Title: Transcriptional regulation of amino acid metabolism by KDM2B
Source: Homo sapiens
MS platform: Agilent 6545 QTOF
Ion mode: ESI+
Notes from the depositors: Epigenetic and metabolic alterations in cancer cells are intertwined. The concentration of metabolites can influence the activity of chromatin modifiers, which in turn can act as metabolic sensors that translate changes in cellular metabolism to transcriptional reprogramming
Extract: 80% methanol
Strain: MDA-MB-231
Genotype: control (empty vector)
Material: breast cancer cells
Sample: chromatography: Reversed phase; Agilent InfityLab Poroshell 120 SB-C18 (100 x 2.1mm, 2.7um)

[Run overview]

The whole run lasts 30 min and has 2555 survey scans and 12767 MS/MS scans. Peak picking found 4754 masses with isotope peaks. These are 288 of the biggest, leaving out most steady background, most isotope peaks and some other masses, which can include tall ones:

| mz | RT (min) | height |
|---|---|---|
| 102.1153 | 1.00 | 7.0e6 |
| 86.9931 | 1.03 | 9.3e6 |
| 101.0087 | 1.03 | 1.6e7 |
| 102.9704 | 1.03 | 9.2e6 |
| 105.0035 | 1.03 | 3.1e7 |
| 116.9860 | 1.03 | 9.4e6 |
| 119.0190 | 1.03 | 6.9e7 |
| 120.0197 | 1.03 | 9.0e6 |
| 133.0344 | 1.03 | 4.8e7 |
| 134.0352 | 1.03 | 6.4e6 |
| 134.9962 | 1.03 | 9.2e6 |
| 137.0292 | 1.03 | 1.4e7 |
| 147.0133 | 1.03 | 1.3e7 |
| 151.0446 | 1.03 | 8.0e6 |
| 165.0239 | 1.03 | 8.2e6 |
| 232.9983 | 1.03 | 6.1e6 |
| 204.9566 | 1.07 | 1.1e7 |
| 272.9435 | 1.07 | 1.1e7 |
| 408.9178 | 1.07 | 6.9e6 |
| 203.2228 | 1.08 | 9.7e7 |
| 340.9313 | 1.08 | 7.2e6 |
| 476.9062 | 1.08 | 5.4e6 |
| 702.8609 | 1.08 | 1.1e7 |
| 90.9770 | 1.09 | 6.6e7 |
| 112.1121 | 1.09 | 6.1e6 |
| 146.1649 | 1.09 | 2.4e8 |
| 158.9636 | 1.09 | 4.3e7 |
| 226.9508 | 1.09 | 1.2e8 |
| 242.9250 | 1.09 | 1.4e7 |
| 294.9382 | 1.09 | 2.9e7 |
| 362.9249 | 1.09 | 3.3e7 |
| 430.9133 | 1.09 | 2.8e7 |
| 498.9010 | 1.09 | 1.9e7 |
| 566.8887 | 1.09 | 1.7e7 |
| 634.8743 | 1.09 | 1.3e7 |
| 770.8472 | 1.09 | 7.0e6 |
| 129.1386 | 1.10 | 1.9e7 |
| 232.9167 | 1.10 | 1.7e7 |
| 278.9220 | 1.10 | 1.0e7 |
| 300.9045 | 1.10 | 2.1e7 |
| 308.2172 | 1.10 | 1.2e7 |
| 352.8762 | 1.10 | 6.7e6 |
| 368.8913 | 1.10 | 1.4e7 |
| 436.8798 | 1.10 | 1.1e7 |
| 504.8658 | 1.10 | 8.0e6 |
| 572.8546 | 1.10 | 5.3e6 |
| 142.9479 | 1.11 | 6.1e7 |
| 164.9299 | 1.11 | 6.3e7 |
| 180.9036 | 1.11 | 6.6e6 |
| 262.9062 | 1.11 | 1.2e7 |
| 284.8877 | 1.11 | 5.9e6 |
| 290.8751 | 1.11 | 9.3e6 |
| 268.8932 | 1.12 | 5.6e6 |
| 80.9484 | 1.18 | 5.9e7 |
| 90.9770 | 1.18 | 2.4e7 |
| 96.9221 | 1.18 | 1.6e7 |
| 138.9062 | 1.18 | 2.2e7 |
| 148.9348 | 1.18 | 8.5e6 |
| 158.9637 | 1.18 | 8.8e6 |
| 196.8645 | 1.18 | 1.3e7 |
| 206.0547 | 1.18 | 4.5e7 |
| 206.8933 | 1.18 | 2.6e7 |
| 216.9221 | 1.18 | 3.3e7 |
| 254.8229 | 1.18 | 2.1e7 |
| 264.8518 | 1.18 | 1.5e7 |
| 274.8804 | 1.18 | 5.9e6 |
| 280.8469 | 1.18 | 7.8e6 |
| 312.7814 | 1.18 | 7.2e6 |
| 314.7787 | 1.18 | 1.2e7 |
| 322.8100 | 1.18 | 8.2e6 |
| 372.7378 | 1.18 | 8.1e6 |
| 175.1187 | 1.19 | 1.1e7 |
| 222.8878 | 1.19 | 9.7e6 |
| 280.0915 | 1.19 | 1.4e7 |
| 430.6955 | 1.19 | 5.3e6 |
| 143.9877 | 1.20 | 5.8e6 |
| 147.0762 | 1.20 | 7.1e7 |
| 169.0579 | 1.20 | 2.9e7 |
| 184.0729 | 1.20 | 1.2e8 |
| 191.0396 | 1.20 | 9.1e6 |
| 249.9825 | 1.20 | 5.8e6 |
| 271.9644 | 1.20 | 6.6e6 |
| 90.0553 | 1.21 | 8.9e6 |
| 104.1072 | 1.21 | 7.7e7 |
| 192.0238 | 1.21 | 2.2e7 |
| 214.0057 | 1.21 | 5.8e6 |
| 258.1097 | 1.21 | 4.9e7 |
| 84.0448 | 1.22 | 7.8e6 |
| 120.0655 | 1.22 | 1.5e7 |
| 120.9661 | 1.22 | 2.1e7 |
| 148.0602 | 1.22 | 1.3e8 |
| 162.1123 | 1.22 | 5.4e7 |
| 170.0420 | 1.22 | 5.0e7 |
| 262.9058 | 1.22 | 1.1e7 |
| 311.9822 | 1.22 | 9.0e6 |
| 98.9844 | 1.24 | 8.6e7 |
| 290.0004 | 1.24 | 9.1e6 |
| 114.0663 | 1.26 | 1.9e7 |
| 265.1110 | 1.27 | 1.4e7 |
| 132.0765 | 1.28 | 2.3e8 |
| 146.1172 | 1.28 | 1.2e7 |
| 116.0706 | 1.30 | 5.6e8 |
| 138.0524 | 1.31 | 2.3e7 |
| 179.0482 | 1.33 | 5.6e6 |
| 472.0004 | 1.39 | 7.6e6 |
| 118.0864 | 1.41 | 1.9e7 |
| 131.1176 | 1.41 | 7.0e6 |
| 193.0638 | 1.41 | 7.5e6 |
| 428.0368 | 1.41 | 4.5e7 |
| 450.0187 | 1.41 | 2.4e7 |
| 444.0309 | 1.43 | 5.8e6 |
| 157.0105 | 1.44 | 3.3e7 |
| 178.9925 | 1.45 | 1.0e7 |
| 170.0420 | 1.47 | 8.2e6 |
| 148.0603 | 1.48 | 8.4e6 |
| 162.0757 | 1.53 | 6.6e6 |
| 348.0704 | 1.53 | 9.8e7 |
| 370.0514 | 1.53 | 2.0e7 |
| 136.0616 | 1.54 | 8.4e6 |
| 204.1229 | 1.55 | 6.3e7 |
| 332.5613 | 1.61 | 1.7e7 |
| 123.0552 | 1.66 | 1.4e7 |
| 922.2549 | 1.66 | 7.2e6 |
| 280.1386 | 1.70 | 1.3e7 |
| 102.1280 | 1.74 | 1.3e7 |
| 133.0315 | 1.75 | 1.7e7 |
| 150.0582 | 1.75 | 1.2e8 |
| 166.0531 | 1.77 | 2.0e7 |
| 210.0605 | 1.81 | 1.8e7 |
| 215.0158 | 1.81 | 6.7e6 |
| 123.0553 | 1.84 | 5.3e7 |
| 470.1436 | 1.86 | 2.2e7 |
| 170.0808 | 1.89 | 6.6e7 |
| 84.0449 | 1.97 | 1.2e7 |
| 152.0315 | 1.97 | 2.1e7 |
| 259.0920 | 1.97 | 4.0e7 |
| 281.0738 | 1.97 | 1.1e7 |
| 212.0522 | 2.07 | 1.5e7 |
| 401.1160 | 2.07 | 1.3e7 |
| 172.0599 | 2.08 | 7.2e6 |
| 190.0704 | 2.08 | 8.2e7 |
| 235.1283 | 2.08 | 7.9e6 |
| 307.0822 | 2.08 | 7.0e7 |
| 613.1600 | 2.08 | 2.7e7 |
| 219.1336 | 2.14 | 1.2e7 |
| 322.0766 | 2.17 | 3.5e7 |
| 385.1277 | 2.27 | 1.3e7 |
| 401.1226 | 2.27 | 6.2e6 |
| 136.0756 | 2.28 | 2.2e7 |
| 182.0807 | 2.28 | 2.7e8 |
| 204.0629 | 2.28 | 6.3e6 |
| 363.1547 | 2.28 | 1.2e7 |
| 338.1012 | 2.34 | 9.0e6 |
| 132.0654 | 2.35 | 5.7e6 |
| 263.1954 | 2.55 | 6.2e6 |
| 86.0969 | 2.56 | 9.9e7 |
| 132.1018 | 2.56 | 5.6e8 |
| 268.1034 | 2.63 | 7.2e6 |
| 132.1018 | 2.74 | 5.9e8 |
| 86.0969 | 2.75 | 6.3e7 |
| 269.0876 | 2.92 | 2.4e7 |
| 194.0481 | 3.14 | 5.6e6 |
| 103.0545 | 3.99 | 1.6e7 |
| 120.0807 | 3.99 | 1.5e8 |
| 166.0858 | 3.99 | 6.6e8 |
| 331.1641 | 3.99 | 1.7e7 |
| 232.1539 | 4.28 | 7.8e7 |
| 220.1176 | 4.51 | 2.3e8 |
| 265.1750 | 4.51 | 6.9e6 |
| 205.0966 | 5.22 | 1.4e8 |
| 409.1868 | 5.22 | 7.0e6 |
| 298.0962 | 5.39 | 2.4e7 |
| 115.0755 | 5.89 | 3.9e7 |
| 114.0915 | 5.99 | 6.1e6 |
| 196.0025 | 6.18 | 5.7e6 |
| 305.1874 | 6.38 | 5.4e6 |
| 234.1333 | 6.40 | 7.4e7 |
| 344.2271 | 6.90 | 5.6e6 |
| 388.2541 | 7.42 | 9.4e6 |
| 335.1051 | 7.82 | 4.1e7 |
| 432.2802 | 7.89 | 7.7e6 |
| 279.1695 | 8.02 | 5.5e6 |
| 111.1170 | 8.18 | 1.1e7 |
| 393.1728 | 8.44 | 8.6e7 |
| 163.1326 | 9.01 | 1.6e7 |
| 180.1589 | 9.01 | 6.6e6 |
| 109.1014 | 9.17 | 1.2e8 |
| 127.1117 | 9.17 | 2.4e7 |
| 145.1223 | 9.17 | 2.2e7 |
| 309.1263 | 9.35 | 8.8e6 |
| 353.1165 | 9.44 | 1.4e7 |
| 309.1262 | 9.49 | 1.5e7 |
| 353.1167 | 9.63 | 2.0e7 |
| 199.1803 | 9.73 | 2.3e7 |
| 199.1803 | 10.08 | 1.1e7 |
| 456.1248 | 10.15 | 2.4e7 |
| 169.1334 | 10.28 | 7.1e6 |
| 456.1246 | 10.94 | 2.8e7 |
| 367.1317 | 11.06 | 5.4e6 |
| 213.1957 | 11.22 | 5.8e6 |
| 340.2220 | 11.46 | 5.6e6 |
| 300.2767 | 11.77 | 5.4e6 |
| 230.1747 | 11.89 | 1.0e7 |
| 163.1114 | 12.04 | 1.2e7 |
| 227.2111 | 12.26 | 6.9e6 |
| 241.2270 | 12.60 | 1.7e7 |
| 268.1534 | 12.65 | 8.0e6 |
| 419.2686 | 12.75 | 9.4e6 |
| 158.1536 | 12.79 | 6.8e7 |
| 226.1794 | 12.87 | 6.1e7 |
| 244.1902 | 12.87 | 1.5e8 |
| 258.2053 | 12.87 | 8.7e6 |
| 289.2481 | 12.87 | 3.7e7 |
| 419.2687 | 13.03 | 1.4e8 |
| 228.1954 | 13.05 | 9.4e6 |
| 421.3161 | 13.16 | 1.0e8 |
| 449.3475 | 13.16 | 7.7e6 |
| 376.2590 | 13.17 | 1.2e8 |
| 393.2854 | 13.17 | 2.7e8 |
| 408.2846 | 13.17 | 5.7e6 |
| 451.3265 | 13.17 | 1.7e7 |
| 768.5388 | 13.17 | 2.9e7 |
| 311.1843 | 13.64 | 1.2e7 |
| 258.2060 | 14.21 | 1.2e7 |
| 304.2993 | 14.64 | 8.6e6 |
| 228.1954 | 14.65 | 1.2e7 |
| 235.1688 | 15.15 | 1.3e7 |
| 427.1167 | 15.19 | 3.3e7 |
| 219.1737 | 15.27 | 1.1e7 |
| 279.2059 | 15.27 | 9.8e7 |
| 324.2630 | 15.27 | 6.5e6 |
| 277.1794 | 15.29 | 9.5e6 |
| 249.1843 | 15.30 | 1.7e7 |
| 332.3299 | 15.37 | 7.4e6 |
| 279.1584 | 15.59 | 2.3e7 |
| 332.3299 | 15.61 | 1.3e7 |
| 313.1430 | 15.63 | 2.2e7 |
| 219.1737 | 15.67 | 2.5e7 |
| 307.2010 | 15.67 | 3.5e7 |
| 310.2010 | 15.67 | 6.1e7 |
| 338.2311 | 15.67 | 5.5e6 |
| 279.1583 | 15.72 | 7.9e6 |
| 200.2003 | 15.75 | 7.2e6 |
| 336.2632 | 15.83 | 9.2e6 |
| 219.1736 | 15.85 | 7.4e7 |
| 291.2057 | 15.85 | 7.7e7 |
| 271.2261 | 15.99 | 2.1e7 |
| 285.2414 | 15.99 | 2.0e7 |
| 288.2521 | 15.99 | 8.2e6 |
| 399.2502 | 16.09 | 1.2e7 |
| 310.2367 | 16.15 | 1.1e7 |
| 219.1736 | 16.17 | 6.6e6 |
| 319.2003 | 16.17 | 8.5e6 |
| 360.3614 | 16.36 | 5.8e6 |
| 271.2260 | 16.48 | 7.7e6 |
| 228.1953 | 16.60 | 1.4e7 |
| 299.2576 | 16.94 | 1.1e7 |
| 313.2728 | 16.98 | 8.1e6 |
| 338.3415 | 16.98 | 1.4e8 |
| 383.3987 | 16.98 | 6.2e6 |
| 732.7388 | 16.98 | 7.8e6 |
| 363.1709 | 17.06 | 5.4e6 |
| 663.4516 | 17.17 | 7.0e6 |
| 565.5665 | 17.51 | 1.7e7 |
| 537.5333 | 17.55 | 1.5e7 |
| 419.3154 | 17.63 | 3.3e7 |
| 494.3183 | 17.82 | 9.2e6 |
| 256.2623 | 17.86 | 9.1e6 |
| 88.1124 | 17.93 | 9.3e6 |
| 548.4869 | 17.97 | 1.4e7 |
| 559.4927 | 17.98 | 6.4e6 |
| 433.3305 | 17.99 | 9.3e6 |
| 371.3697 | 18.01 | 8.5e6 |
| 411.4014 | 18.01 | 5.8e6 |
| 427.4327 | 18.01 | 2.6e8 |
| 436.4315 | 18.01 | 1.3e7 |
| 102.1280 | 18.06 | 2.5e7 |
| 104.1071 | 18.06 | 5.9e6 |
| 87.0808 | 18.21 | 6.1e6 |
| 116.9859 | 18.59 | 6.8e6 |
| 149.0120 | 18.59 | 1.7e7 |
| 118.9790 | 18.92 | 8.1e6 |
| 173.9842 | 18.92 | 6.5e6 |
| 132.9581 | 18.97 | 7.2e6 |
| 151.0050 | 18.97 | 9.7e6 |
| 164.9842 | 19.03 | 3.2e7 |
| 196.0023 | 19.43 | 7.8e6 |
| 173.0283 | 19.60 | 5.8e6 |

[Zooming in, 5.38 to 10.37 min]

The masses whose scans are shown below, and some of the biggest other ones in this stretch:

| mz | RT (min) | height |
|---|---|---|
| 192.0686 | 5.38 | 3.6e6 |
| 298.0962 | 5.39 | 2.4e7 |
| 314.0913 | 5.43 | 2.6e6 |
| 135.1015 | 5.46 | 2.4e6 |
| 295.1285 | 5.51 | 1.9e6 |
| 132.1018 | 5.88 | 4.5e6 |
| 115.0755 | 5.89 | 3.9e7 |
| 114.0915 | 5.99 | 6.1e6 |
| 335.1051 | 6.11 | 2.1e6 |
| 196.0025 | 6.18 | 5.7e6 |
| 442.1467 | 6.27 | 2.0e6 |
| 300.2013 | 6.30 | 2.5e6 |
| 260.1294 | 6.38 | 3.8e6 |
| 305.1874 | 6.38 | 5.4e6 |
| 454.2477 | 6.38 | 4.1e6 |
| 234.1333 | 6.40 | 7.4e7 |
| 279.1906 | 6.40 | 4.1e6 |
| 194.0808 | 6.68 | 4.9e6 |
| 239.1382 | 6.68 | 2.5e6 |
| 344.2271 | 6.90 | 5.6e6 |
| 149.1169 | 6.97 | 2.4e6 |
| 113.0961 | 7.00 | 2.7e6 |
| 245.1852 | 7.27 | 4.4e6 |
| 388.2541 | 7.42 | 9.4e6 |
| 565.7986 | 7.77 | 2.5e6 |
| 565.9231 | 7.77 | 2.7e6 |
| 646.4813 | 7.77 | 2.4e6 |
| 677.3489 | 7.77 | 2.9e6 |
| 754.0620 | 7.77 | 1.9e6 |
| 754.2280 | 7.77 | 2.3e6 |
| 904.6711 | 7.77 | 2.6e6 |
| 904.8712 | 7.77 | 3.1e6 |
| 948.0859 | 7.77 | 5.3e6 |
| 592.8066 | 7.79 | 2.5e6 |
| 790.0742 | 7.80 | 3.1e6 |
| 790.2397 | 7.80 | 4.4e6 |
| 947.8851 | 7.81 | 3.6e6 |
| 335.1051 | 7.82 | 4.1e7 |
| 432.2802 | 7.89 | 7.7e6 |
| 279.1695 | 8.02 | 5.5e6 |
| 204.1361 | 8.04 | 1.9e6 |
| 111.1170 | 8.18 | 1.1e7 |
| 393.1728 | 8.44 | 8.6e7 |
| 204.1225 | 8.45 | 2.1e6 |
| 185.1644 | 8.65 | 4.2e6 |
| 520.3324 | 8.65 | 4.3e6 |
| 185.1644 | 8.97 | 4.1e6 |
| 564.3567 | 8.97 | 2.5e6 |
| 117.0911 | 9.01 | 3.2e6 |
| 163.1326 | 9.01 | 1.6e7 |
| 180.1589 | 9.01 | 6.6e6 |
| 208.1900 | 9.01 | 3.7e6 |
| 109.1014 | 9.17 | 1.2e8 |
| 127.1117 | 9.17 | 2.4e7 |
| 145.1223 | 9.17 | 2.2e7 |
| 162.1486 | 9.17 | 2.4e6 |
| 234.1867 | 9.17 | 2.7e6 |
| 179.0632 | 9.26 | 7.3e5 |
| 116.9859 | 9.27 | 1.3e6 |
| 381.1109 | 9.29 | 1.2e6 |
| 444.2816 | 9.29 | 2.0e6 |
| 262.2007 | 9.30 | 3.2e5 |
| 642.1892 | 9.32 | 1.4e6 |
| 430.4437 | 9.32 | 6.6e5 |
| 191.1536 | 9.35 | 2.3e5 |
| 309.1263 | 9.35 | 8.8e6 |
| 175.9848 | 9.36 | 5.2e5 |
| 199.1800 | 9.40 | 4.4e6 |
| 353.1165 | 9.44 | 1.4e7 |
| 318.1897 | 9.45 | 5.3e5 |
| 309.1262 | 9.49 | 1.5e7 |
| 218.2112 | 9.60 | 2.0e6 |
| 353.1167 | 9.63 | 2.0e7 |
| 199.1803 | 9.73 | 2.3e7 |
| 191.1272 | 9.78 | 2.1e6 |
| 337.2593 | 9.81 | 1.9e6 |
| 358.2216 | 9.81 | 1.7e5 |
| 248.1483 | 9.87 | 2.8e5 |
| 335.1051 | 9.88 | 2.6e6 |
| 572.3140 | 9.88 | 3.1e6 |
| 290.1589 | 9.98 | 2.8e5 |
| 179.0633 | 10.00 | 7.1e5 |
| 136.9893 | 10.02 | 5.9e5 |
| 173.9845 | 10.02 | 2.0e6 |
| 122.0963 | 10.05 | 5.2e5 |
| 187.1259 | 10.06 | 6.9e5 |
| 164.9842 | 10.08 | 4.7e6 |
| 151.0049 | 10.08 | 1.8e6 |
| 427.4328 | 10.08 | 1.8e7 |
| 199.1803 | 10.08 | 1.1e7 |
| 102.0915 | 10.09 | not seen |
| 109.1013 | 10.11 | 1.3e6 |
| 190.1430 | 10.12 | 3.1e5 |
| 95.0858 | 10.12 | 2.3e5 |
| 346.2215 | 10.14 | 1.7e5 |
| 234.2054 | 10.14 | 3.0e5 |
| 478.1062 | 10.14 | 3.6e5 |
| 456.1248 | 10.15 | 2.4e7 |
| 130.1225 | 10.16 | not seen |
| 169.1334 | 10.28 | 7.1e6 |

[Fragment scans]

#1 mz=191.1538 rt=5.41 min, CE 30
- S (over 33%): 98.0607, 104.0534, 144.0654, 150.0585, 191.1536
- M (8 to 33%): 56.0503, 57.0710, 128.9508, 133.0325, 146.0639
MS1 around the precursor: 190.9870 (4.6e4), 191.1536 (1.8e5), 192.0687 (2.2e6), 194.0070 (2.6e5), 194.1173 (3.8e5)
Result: No confident match or formula.

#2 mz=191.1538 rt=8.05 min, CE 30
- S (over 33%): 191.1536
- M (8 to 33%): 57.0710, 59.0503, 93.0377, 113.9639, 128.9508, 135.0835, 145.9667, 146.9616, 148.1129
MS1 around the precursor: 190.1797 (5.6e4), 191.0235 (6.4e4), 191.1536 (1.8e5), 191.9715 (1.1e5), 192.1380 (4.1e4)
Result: By mass alone: 148.1129 C10H14N+.

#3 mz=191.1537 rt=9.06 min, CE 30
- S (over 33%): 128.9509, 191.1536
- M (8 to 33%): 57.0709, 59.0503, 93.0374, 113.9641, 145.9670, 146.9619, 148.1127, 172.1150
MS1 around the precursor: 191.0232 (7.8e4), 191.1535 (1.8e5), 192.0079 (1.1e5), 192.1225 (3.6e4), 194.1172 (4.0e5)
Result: By mass alone: 148.1127 C10H14N+.

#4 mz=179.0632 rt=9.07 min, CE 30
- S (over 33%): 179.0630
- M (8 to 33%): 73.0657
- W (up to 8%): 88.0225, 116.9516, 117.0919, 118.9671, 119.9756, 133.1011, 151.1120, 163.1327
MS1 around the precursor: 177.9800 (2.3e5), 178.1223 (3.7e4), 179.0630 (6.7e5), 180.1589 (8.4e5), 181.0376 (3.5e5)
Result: By mass alone: 117.0919 C6H13O2+.

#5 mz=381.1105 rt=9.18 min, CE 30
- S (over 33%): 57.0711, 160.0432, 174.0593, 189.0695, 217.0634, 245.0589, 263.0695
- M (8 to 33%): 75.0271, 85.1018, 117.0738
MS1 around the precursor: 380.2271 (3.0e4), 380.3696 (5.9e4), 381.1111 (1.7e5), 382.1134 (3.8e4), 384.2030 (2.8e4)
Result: [M+H]+ of C17H20N2O6S; a weak lead is CC1(C)SC(C(NC(=O)Cc2ccccc2)C(=O)O)N(C=O)C1C(=O)O or something close to it. Class: Carboxylic acids and derivatives.
Fragment ions: m/z 75.0271 C3H7S+ | m/z 85.1018 C6H13+ | m/z 117.0738 C6H13S+ | m/z 160.0432 C6H10NO2S+ | m/z 174.0593 C7H12NO2S+ | m/z 189.0695 C7H13N2O2S+
Ranked candidates for C17H20N2O6S [M+H]+: CC1(C)SC(C(NC(=O)Cc2ccccc2)C(=O)O)N(C=O)C1C(=O)O 0.43 | none of these 0.57

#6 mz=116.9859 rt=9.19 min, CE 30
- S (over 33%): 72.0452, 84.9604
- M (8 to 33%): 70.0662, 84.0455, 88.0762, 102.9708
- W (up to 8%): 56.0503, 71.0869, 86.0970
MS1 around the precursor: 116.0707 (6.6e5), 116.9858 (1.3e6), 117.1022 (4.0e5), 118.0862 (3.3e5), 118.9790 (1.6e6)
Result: Losses from the precursor: CH4O to 84.9604.

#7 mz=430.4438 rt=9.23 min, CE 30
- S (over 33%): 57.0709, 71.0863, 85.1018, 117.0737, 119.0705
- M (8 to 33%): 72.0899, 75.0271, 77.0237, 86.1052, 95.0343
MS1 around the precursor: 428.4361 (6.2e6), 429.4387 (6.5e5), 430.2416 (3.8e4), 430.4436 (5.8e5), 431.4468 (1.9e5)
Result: By mass alone: 119.0705 C5H11O3+, 85.1018 C6H13+, 77.0237 C2H5O3+, 71.0863 C5H11+.

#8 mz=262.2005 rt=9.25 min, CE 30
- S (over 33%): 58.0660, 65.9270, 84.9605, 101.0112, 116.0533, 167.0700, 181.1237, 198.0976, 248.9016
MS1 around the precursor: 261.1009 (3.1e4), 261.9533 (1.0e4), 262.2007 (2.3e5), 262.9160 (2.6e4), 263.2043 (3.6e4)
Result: Best ion formula, uncertain: C13H28NO4+.

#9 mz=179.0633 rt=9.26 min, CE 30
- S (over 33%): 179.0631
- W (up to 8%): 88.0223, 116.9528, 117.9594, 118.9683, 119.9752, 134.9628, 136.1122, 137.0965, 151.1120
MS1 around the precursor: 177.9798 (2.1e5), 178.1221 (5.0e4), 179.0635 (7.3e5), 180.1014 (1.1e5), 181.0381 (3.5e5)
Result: Reads as inorganic or metal-containing ion. A better scan would help confirm this.

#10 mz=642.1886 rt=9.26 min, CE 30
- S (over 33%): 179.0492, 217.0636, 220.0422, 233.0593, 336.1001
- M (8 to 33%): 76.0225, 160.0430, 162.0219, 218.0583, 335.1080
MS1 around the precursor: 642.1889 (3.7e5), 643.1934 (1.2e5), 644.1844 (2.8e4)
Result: Likely formula C26H35N5O10S2 ([M+H]+, ion C26H36N5O10S2+). Class: Carboxylic acids and derivatives.
Fragment ions: m/z 76.0225 C2H6NS+ | m/z 160.0430 C6H10NO2S+ | m/z 218.0583 C12H10O4+•

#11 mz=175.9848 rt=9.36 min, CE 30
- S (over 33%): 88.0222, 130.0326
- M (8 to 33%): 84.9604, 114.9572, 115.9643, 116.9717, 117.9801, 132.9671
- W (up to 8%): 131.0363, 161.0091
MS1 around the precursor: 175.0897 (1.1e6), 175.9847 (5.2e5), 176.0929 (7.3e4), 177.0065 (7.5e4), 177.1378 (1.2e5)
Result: Reads as inorganic or metal-containing ion. A better scan would help confirm this.

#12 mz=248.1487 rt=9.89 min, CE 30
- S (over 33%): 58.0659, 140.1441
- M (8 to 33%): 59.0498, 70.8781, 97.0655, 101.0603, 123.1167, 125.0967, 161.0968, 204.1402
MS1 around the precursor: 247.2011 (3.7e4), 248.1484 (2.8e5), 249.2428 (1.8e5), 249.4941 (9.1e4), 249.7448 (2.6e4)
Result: Best ion formula, uncertain: C11H22NO5+.
Fragment ions: m/z 58.0659 C3H8N+ | m/z 59.0498 C3H7O+ | m/z 97.0655 C6H9O+ | m/z 101.0603 C5H9O2+ | m/z 123.1167 C9H15+ | m/z 125.0967 C8H13O+ | m/z 140.1441 C9H18N+
Ranked candidates for C11H21NO5 [M+H]+: methylperoxy (2,2,6,6-tetramethylpiperidin-4-yl) carbonate, COOOC(=O)OC1CC(C)(C)NC(C)(C)C1 0.13 | none of these 0.87

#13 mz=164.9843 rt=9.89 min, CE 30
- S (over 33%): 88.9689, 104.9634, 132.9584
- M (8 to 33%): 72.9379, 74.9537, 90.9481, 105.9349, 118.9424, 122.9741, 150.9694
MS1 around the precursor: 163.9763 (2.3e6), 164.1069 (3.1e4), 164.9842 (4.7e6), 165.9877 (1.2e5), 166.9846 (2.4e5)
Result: Reads as inorganic or metal-containing ion.

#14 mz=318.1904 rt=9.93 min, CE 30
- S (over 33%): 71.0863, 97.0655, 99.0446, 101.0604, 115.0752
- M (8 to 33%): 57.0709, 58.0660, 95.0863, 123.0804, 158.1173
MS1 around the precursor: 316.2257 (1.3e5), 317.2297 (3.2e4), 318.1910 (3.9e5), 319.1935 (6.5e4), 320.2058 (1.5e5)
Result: The ion is C15H28NO6+.
Fragment ions: m/z 57.0709 C4H9+ | m/z 71.0863 C5H11+ | m/z 95.0863 C7H11+ | m/z 97.0655 C6H9O+ | m/z 99.0446 C5H7O2+ | m/z 101.0604 C5H9O2+ | m/z 115.0752 C6H11O2+ | m/z 123.0804 C8H11O+ | m/z 158.1173 C8H16NO2+

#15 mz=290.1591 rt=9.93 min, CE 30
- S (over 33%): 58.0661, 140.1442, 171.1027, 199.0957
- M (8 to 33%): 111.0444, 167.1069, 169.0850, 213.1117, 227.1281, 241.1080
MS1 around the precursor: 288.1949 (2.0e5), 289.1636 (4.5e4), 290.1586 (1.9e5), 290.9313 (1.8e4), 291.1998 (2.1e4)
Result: The ion is C13H24NO6+.
Fragment ions: m/z 111.0444 C6H7O2+ | m/z 167.1069 C10H15O2+ | m/z 171.1027 C9H15O3+ | m/z 227.1281 C12H19O4+ loss of CH5NO2 | m/z 241.1080 C12H17O5+

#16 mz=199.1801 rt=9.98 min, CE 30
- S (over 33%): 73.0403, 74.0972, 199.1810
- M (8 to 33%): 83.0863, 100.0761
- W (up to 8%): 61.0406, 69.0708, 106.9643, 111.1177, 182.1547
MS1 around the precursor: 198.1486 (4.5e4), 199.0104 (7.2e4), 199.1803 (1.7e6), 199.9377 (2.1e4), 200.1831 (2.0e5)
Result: Likely formula C11H22N2O ([M+H]+, ion C11H23N2O+).
Fragment ions: m/z 69.0708 C5H9+ | m/z 73.0403 C2H5N2O+ | m/z 74.0972 C4H12N+ | m/z 83.0863 C6H11+ | m/z 100.0761 C5H10NO+ loss of C6H13N | m/z 111.1177 C8H15+ loss of C3H8N2O | m/z 182.1547 C11H20NO+ loss of NH3 | m/z 199.1810 C11H23N2O+ (precursor)
Ranked candidates for C11H22N2O [M+H]+: 3-cyclohexyl-1,1-diethylurea, CCN(CC)C(=O)NC1CCCCC1 0.10 | none of these 0.90

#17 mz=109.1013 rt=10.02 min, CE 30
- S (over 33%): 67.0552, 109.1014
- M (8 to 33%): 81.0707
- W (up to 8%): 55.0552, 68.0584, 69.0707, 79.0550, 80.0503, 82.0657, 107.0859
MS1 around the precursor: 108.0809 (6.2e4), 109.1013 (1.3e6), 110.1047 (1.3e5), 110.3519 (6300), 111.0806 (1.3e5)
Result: The ion is C8H13+.
Fragment ions: m/z 55.0552 C4H7+ loss of C4H6 | m/z 67.0552 C5H7+ loss of C3H6 | m/z 79.0550 C6H7+ loss of C2H6 | m/z 81.0707 C6H9+ loss of C2H4 | m/z 109.1014 C8H13+ (precursor)

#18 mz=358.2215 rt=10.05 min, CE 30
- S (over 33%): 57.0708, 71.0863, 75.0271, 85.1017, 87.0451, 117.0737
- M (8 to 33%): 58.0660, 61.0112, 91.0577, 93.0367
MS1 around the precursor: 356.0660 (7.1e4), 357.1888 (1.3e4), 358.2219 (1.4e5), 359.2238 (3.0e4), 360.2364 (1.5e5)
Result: Best ion formula, uncertain: C18H32NO6+.
Fragment ions: m/z 57.0708 C4H9+ | m/z 58.0660 C3H8N+ | m/z 71.0863 C5H11+ | m/z 85.1017 C6H13+ | m/z 87.0451 C4H7O2+

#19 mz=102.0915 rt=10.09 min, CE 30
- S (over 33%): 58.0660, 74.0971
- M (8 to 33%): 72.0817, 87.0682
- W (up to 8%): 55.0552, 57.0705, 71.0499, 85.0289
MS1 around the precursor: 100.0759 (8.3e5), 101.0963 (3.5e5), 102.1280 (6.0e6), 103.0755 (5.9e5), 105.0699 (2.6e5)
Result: The ion is C5H12NO+.
Fragment ions: m/z 55.0552 C4H7+ loss of CH5NO | m/z 57.0705 C4H9+ loss of CH3NO | m/z 58.0660 C3H8N+ loss of C2H4O | m/z 71.0499 C4H7O+ loss of CH5N | m/z 72.0817 C4H10N+ loss of CH2O | m/z 74.0971 C4H12N+ loss of CO

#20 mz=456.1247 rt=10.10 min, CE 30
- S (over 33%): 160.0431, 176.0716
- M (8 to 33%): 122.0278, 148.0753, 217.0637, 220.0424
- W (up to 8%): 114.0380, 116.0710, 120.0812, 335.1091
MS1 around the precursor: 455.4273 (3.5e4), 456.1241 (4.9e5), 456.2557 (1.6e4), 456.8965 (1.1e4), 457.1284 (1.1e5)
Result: [M+H]+ of C19H25N3O6S2; a weak lead is benzylpenicilloyl-cysteine, CC1(C)SC(C(NC(=O)Cc2ccccc2)C(=O)NC(CS)C(=O)O)NC1C(=O)O or something close to it. Class: Carboxylic acids and derivatives.
Fragment ions: m/z 114.0380 C5H8NS+ | m/z 116.0710 C5H10NO2+ | m/z 120.0812 C8H10N+ | m/z 122.0278 C3H8NO2S+ | m/z 148.0753 C9H10NO+ | m/z 160.0431 C6H10NO2S+ | m/z 176.0716 C10H10NO2+

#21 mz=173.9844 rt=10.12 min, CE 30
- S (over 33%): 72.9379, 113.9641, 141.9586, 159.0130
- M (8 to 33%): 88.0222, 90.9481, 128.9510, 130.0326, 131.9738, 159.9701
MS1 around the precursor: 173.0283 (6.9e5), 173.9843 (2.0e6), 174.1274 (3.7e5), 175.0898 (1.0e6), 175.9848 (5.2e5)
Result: Reads as inorganic or metal-containing ion.

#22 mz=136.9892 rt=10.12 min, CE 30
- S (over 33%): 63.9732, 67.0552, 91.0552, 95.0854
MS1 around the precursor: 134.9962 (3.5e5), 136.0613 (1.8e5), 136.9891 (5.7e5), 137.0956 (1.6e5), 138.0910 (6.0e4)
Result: Reads as iron adduct ion (FeC2H9O3+). A better scan would help confirm this.

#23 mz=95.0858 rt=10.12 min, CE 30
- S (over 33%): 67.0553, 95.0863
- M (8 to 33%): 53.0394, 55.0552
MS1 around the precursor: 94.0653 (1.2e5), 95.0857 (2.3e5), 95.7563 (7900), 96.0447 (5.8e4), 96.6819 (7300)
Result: The ion is C7H11+.
Fragment ions: m/z 53.0394 C4H5+ loss of C3H6 | m/z 55.0552 C4H7+ loss of C3H4 | m/z 67.0553 C5H7+ loss of C2H4 | m/z 95.0863 C7H11+ (precursor)

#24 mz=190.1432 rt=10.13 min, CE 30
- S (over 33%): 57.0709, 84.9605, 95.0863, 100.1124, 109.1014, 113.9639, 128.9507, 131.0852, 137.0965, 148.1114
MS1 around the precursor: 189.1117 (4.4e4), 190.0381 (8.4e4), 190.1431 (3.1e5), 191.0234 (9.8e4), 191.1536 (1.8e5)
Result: The ion is C9H20NO3+. Much of the strong signal is not assigned to this ion.

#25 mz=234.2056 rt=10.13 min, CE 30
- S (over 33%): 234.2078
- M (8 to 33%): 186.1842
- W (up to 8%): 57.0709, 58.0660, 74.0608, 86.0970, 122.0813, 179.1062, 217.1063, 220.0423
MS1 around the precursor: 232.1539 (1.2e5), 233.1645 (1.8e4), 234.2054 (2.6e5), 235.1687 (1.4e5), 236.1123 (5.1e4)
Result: The ion is C12H28NO3+. A better scan would help confirm this.

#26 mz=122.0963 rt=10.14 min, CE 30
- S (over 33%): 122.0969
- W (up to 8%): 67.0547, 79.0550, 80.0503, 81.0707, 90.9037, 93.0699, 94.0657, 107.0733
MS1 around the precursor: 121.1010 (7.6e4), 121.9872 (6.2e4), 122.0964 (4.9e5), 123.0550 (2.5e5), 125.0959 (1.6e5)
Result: The ion is C8H12N+.
Fragment ions: m/z 67.0547 C5H7+ loss of C3H5N | m/z 79.0550 C6H7+ loss of C2H5N | m/z 80.0503 C5H6N+ loss of C3H6 | m/z 81.0707 C6H9+ loss of C2H3N | m/z 93.0699 C7H9+ loss of CH3N | m/z 94.0657 C6H8N+ loss of C2H4 | m/z 107.0733 C7H9N+• | m/z 122.0969 C8H12N+ (precursor)

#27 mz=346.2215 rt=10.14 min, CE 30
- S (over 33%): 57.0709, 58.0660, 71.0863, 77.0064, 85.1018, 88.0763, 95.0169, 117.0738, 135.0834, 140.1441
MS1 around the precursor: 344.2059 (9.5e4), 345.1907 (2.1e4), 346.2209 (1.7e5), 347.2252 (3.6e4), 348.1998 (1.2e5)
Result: Best ion formula, uncertain: C17H32NO6+. A better scan would help confirm this.
Fragment ions: m/z 57.0709 C4H9+ | m/z 58.0660 C3H8N+ | m/z 71.0863 C5H11+ | m/z 85.1018 C6H13+ | m/z 88.0763 C4H10NO+ | m/z 140.1441 C9H18N+

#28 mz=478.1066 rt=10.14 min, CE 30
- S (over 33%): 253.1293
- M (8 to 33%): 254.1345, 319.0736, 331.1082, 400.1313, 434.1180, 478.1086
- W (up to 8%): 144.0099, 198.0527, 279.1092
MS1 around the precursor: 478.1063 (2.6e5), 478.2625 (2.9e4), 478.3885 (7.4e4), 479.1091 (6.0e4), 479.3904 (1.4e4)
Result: Appears at about the same time as scan 20, and the two masses fit one molecule, C19H25N3O6S2, as [M+H]+ there and [M+Na]+ here. [M+Na]+ of C19H25N3O6S2; a weak lead is benzylpenicilloyl-cysteine, CC1(C)SC(C(NC(=O)Cc2ccccc2)C(=O)NC(CS)C(=O)O)NC1C(=O)O or something close to it. Class: Carboxylic acids and derivatives.
Fragment ions: m/z 144.0099 C3H7NNaO2S+ | m/z 319.0736 C13H16N2NaO4S+ | m/z 400.1313 C18H23N3NaO4S+ loss of CH2O2S | m/z 434.1180 C18H25N3NaO4S2+ loss of CO2 | m/z 478.1086 C19H25N3NaO6S2+ (precursor)
Ranked candidates for C19H25N3O6S2 [M+Na]+: benzylpenicilloyl-cysteine, CC1(C)SC(C(NC(=O)Cc2ccccc2)C(=O)NC(CS)C(=O)O)NC1C(=O)O 0.18 | none of these 0.82

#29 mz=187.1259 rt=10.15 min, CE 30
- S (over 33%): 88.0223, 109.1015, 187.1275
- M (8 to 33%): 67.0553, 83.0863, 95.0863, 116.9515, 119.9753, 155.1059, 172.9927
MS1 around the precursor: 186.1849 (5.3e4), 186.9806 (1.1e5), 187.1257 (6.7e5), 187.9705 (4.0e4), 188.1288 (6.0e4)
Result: Tentatively 3-cyclohexyl-1,1-dimethylthiourea, CN(C)C(=S)NC1CCCCC1 (C9H18N2S, [M+H]+).
Fragment ions: m/z 67.0553 C5H7+ | m/z 83.0863 C6H11+ | m/z 88.0223 C3H6NS+ loss of C6H13N | m/z 95.0863 C7H11+ loss of C2H8N2S | m/z 109.1015 C8H13+ loss of CH6N2S | m/z 187.1275 C9H19N2S+ (precursor)
Ranked candidates for C9H18N2S [M+H]+: 3-cyclohexyl-1,1-dimethylthiourea, CN(C)C(=S)NC1CCCCC1 0.58 | none of these 0.42

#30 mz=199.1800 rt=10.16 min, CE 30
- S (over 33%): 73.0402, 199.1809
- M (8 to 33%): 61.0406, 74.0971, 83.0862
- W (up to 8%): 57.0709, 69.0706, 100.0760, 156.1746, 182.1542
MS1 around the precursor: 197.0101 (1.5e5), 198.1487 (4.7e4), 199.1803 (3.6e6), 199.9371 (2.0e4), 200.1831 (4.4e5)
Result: Likely formula C11H22N2O ([M+H]+, ion C11H23N2O+).
Fragment ions: m/z 69.0706 C5H9+ | m/z 73.0402 C2H5N2O+ | m/z 74.0971 C4H12N+ | m/z 83.0862 C6H11+ | m/z 100.0760 C5H10NO+ loss of C6H13N | m/z 156.1746 C10H22N+ loss of HNCO | m/z 182.1542 C11H20NO+ loss of NH3 | m/z 199.1809 C11H23N2O+ (precursor)
Ranked candidates for C11H22N2O [M+H]+: 3-cyclohexyl-1,1-diethylurea, CCN(CC)C(=O)NC1CCCCC1 0.10 | none of these 0.90

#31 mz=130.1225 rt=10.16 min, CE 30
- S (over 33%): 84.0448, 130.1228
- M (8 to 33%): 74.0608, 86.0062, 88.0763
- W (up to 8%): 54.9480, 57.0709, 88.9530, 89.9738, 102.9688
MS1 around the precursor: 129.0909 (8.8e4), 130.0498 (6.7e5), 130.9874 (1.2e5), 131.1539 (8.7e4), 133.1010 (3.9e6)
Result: Best ion formula, uncertain: C7H16NO+. The call may need more than this one scan. Much of the strong signal is not assigned to this ion.

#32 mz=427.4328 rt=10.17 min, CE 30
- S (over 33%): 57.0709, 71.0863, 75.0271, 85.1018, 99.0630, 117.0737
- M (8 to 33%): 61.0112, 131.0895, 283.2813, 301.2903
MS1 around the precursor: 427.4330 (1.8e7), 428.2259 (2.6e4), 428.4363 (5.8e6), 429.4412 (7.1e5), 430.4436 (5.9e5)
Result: By mass alone: 85.1018 C6H13+, 71.0863 C5H11+.

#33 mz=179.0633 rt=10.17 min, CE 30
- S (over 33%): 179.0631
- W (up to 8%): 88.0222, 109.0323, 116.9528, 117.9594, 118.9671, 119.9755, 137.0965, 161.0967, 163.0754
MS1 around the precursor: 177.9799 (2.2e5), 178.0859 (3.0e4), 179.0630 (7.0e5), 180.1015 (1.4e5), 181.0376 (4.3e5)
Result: Reads as inorganic or metal-containing ion. A better scan would help confirm this.

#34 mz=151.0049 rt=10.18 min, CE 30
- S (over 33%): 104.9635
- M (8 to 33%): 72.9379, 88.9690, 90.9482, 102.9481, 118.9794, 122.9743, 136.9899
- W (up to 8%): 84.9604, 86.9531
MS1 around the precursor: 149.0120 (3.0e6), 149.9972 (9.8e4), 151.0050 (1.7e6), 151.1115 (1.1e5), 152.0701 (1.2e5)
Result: Reads as inorganic or metal-containing ion.

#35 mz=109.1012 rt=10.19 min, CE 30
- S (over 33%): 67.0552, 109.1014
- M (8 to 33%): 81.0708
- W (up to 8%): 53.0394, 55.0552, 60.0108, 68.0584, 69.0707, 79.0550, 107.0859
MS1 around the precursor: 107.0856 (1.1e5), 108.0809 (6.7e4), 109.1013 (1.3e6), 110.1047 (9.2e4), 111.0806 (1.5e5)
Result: The ion is C8H13+.
Fragment ions: m/z 55.0552 C4H7+ loss of C4H6 | m/z 67.0552 C5H7+ loss of C3H6 | m/z 79.0550 C6H7+ loss of C2H6 | m/z 81.0708 C6H9+ loss of C2H4 | m/z 109.1014 C8H13+ (precursor)

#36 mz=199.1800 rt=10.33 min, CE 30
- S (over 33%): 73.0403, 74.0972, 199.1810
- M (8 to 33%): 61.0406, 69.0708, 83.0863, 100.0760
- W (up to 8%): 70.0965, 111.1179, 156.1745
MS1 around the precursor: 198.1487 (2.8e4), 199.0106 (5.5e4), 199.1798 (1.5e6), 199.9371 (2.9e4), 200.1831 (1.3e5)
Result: Likely formula C11H22N2O ([M+H]+, ion C11H23N2O+).
Fragment ions: m/z 69.0708 C5H9+ | m/z 73.0403 C2H5N2O+ | m/z 74.0972 C4H12N+ | m/z 83.0863 C6H11+ | m/z 100.0760 C5H10NO+ loss of C6H13N | m/z 111.1179 C8H15+ loss of C3H8N2O | m/z 156.1745 C10H22N+ loss of HNCO | m/z 199.1810 C11H23N2O+ (precursor)
Ranked candidates for C11H22N2O [M+H]+: 3-cyclohexyl-1,1-diethylurea, CCN(CC)C(=O)NC1CCCCC1 0.10 | none of these 0.90

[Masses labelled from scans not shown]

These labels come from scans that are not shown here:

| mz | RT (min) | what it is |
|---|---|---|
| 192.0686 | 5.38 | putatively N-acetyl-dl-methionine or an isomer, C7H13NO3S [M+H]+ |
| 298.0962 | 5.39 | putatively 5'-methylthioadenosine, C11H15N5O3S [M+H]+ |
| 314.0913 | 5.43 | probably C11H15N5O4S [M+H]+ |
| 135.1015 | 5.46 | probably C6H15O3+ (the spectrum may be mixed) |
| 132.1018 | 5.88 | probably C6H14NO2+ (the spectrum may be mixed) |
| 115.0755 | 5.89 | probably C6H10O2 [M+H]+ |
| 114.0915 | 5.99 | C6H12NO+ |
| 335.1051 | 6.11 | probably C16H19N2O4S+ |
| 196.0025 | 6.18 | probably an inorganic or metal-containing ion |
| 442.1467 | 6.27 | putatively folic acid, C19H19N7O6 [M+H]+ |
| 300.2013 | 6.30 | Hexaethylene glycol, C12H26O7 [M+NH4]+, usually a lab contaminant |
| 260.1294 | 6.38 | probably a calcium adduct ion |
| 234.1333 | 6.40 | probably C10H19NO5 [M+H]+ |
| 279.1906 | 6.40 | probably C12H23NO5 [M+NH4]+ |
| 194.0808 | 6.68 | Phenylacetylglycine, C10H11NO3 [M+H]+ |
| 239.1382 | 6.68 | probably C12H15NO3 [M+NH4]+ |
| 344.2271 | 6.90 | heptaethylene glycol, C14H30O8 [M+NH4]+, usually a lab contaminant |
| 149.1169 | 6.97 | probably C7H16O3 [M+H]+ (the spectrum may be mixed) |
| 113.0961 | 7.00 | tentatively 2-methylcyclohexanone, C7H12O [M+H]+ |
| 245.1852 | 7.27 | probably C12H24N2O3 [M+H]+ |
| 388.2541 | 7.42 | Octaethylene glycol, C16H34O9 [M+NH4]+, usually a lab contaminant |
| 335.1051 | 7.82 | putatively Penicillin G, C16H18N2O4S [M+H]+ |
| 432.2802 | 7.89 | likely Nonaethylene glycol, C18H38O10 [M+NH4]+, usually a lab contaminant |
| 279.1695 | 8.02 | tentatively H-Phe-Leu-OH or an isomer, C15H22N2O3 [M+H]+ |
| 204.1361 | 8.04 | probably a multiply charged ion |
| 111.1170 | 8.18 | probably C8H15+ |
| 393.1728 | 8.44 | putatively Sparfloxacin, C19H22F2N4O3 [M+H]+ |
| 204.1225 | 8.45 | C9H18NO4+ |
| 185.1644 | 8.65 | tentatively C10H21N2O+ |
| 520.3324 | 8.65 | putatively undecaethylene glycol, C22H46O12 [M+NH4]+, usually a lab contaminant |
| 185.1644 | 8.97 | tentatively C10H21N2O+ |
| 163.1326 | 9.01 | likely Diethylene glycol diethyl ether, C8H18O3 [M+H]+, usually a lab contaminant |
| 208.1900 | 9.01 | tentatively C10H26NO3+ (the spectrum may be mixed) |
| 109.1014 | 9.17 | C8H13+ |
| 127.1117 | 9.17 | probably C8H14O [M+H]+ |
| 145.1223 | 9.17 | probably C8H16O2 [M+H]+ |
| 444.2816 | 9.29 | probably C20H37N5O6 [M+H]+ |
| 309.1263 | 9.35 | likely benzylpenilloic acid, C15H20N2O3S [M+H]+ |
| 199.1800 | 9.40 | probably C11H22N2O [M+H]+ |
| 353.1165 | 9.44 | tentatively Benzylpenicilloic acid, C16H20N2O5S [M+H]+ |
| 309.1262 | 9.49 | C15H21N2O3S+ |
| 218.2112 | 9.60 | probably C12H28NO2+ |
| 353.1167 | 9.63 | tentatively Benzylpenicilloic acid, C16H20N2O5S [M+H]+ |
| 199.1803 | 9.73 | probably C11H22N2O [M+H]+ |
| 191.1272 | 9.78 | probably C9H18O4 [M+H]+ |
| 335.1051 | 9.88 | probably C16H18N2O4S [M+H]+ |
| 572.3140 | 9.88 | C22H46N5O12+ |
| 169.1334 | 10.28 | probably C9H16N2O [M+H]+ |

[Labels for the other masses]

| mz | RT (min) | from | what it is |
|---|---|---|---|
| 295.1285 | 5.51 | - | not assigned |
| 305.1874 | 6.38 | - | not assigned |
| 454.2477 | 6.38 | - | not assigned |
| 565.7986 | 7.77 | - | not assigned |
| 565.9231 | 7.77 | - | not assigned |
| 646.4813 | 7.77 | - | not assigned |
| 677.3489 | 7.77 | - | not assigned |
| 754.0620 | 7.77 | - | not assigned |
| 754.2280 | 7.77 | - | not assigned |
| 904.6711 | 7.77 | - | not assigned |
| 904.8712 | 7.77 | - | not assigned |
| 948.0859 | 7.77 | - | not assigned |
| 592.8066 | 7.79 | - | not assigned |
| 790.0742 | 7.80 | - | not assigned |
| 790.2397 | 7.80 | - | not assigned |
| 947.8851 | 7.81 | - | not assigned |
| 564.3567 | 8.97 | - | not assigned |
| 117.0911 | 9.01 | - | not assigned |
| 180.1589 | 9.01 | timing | probably [M+NH4]+ of the molecule that gives 163.1326 (likely Diethylene glycol diethyl ether), usually a lab contaminant |
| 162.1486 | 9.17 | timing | probably [M+NH4]+ of the molecule that gives 145.1223 (C8H16O2) |
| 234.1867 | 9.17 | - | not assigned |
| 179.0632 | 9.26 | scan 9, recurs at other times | probably an inorganic or metal-containing ion (perhaps background, or a peak's tail) |
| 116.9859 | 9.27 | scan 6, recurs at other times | not assigned (perhaps background, or a peak's tail) |
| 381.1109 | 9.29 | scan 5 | tentatively CC1(C)SC(C(NC(=O)Cc2ccccc2)C(=O)O)N(C=O)C1C(=O)O or an isomer, C17H20N2O6S [M+H]+ |
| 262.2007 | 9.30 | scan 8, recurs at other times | tentatively C13H28NO4+ (perhaps background, or a peak's tail) |
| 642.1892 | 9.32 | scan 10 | probably C26H35N5O10S2 [M+H]+ |
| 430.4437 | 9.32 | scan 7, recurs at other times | not assigned (perhaps background, or a peak's tail) |
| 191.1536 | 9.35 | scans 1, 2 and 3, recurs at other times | not assigned (perhaps background, or a peak's tail) |
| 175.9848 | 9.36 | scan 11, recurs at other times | probably an inorganic or metal-containing ion (perhaps background, or a peak's tail) |
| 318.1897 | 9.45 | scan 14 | C15H28NO6+ |
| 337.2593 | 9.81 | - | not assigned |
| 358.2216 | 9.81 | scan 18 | tentatively C18H32NO6+ |
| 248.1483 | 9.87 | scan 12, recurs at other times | tentatively C11H22NO5+ (perhaps background, or a peak's tail) |
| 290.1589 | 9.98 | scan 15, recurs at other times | C13H24NO6+ (perhaps background, or a peak's tail) |
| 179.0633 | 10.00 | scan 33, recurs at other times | probably an inorganic or metal-containing ion (perhaps background, or a peak's tail) |
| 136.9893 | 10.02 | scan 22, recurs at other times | probably an iron adduct ion (perhaps background, or a peak's tail) |
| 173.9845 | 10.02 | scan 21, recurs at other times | probably an inorganic or metal-containing ion (perhaps background, or a peak's tail) |
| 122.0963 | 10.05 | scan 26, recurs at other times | C8H12N+ (perhaps background, or a peak's tail) |
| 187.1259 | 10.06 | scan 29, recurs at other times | tentatively 3-cyclohexyl-1,1-dimethylthiourea, C9H18N2S [M+H]+ (perhaps background, or a peak's tail) |
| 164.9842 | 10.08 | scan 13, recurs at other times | probably an inorganic or metal-containing ion (perhaps background, or a peak's tail) |
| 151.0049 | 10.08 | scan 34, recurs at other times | probably an inorganic or metal-containing ion (perhaps background, or a peak's tail) |
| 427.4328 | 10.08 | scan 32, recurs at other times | not assigned (perhaps background, or a peak's tail) |
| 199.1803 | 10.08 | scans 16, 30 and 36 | probably C11H22N2O [M+H]+ |
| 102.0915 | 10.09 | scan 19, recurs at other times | C5H12NO+ (not in the survey scan, so doubtful) (perhaps background, or a peak's tail) |
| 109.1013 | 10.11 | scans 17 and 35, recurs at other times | C8H13+ (perhaps background, or a peak's tail) |
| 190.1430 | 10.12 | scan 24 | probably C9H20NO3+ (the spectrum may be mixed) |
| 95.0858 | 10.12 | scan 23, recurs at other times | C7H11+ (perhaps background, or a peak's tail) |
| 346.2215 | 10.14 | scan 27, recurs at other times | tentatively C17H32NO6+ (perhaps background, or a peak's tail) |
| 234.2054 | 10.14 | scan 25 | probably C12H28NO3+ |
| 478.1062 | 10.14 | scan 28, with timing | probably [M+Na]+ of the molecule that gives 456.1248 (tentatively benzylpenicilloyl-cysteine or an isomer) |
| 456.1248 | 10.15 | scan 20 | tentatively benzylpenicilloyl-cysteine or an isomer, C19H25N3O6S2 [M+H]+ |
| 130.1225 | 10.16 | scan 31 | tentatively C7H16NO+ (the spectrum may be mixed) (not in the survey scan, so doubtful) |

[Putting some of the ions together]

- At 9.01 min, 2 masses probably come from one molecule, likely Diethylene glycol diethyl ether (C8H18O3), usually a lab contaminant: 163.1326 [M+H]+ and 180.1589 [M+NH4]+.
- At 9.17 min, 2 masses probably come from one molecule, C8H16O2: 145.1223 [M+H]+ and 162.1486 [M+NH4]+.
- At 10.15 min, 2 masses probably come from one molecule, tentatively benzylpenicilloyl-cysteine or an isomer (C19H25N3O6S2): 456.1248 [M+H]+ and 478.1062 [M+Na]+.